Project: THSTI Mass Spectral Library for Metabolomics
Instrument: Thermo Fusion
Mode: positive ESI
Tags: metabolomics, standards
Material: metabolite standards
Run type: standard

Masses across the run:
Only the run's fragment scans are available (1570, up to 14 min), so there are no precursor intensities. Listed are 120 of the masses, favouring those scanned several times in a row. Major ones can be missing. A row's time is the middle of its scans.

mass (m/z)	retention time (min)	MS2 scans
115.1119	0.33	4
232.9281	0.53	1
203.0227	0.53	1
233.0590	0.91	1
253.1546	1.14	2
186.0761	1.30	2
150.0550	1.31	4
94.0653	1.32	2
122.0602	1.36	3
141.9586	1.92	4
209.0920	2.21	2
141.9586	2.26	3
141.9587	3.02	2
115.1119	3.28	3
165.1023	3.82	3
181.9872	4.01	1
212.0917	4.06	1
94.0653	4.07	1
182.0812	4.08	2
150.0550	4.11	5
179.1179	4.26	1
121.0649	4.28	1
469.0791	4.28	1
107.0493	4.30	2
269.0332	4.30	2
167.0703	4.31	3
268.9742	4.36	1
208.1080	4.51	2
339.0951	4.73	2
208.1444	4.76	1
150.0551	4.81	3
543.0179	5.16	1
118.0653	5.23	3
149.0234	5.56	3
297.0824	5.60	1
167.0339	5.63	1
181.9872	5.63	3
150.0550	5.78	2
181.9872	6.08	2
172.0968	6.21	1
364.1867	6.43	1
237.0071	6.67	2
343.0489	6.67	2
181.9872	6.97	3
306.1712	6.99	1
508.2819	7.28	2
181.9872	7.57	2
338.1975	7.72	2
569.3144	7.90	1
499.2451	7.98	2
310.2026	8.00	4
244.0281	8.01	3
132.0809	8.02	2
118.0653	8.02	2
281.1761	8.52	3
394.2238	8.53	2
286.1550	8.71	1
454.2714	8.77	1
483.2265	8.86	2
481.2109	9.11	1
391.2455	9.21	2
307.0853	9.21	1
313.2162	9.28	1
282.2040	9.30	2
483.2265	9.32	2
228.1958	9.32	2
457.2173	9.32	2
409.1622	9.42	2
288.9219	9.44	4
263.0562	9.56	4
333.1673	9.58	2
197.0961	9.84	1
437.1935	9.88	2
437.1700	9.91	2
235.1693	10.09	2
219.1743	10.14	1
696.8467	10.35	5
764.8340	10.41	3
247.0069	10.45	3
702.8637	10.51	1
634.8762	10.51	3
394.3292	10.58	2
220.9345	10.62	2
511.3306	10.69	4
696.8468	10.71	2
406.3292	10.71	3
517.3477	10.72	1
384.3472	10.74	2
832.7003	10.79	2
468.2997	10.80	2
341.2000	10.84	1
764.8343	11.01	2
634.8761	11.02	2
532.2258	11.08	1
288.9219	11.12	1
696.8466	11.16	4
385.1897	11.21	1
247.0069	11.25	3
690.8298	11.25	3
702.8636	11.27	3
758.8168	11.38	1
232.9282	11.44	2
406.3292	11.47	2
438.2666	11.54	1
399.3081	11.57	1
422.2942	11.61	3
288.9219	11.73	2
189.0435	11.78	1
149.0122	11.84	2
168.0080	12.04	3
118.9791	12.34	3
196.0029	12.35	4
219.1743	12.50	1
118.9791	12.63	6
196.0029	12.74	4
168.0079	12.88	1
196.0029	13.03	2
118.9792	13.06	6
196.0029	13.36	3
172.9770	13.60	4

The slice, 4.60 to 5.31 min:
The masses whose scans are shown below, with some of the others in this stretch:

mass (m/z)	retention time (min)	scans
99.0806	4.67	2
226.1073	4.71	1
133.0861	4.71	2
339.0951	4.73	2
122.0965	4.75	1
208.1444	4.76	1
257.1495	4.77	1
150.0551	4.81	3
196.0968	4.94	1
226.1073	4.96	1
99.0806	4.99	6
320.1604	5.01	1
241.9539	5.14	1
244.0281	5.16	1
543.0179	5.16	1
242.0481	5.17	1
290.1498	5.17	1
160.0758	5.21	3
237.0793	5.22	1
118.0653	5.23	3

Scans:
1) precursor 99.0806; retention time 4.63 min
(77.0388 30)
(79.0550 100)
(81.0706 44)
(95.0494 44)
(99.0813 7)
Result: Likely formula C6H10O ([M+H]+, ion C6H11O+).

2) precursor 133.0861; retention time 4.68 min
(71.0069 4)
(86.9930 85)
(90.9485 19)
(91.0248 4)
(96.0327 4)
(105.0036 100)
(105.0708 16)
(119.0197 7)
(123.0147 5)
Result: Best ion formula, uncertain: C6H13O3+. Some main peaks are unassigned, so the spectrum may be mixed.

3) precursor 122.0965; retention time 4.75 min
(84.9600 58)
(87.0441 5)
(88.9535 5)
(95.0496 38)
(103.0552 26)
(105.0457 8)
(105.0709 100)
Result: Ion formula C8H12N+; adduct and structure open. This scan alone may not settle the call. Some main peaks are unassigned, so the spectrum may be mixed.

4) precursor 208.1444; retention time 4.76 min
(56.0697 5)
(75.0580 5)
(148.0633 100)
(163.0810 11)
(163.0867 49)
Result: Likely formula C11H17N3O ([M+H]+, ion C11H18N3O+). Estimated probability 0.90.
Peak assignments: 148.0633 C8H8N2O+•; 163.0867 C9H11N2O+

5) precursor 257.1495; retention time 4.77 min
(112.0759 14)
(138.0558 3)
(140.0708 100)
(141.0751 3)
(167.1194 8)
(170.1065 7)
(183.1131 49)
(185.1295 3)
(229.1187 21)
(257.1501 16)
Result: Best formula C12H20N2O4 as [M+H]+; not identified further.
Peak assignments: 112.0759 C6H10NO+; 140.0708 C7H10NO2+; 183.1131 C9H15N2O2+; 229.1187 C10H17N2O4+; 257.1501 precursor

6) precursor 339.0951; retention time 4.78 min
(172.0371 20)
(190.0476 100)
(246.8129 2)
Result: Best ion formula, uncertain: C13H20KN2O6+. This ion alone may not settle the call. Estimated probability 0.51.
Peak assignments: 172.0371 C5H11KNO3+; 190.0476 C5H13KNO4+

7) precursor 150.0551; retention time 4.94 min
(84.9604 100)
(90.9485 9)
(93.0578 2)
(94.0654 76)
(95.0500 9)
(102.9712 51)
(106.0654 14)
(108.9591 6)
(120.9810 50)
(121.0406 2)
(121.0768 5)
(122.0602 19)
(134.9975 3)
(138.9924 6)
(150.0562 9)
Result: Ion formula C8H8NO2+; adduct and structure open. Some main peaks are unassigned, so the spectrum may be mixed.

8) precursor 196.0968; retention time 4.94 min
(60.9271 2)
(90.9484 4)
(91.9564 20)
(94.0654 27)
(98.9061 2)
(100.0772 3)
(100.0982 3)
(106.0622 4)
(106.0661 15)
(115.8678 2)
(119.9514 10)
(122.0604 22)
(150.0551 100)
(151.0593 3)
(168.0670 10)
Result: Likely formula C10H13NO3 ([M+H]+, ion C10H14NO3+). Estimated probability 0.90.
Peak assignments: 94.0654 C6H8N+; 106.0661 C7H8N+; 122.0604 C7H8NO+; 150.0551 C8H8NO2+; 168.0670 C8H10NO3+

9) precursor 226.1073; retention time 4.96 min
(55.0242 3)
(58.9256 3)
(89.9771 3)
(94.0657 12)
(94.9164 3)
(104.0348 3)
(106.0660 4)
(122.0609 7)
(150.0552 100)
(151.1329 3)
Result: Likely formula C11H15NO4 ([M+H]+, ion C11H16NO4+). Estimated probability 0.90.
Peak assignments: 94.0657 C6H8N+; 122.0609 C7H8NO+; 150.0552 C8H8NO2+

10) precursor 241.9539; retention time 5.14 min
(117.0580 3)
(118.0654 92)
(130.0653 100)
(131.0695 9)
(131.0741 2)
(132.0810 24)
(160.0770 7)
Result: No confident formula. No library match.

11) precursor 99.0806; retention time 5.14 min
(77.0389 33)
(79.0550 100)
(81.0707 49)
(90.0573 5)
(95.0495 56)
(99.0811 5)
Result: Likely formula C6H10O ([M+H]+, ion C6H11O+).

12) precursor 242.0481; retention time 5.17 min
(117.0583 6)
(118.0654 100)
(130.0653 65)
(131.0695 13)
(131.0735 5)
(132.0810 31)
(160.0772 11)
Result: Likely formula C10H11NO4S ([M+H]+, ion C10H12NO4S+). Estimated probability 0.81.
Peak assignments: 118.0654 C8H8N+; 130.0653 C9H8N+; 132.0810 C9H10N+
Ranked candidates for C10H11NO4S [M+H]+: O=S(=O)(O)C(O)Cc1c[nH]c2ccccc12 0.46; none of these 0.54

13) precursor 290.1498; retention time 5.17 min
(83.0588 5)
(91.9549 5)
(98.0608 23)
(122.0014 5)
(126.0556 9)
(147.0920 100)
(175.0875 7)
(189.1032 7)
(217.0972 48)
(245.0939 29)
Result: Best ion formula, uncertain: C15H20N3O3+. Estimated probability 0.51.
Peak assignments: 98.0608 C5H8NO+; 126.0556 C6H8NO2+; 147.0920 C9H11N2+; 175.0875 C10H11N2O+; 189.1032 C11H13N2O+; 217.0972 C12H13N2O2+

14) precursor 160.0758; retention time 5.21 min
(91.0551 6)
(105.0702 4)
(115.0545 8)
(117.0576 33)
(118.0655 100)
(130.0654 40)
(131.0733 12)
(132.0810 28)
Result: Neutral formula C10H9NO ([M+H]+); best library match Indole-3-acetaldehyde, SMILES O=CCc1c[nH]c2ccccc12.
Peak assignments: 91.0551 C7H7+; 115.0545 C9H7+; 117.0576 C8H7N+•; 118.0655 C8H8N+; 130.0654 C9H8N+ indolylmethyl (quinolinium); 131.0733 C9H9N+•; 132.0810 C9H10N+

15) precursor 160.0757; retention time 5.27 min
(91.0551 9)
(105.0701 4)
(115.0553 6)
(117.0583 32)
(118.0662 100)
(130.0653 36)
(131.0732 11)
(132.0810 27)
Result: Likely Indole-3-acetaldehyde, O=CCc1c[nH]c2ccccc12 or a close isomer (C10H9NO, [M+H]+). Estimated probability 0.72.
Peak assignments: 91.0551 C7H7+; 105.0701 C8H9+; 115.0553 C9H7+; 117.0583 C8H7N+•; 118.0662 C8H8N+; 130.0653 C9H8N+; 131.0732 C9H9N+•; 132.0810 C9H10N+
Ranked candidates for C10H9NO [M+H]+: Indole-3-acetaldehyde, O=CCc1c[nH]c2ccccc12 0.24; none of these 0.76

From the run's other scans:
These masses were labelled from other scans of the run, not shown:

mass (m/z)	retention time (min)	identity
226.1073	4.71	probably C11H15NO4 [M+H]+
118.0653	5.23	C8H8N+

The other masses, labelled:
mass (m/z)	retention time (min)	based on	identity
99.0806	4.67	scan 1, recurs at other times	probably C6H10O [M+H]+ (perhaps background, or a peak's tail)
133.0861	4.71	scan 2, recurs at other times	tentatively C6H13O3+ (the spectrum may be mixed) (perhaps background, or a peak's tail)
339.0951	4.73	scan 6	tentatively C13H20KN2O6+
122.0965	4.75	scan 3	probably C8H12N+ (the spectrum may be mixed)
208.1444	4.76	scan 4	probably C11H17N3O [M+H]+
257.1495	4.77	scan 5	probably C12H20N2O4 [M+H]+
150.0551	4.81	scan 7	probably C8H8NO2+ (the spectrum may be mixed)
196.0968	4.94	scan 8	probably C10H13NO3 [M+H]+
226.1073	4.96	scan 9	probably C11H15NO4 [M+H]+
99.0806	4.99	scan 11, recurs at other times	probably C6H10O [M+H]+ (perhaps background, or a peak's tail)
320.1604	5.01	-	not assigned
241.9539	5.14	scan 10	not assigned
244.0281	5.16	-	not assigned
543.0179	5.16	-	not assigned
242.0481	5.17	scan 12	probably C10H11NO4S [M+H]+
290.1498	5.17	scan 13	tentatively C15H20N3O3+
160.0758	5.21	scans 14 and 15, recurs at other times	putatively Indole-3-acetaldehyde, C10H9NO [M+H]+ (perhaps background, or a peak's tail)
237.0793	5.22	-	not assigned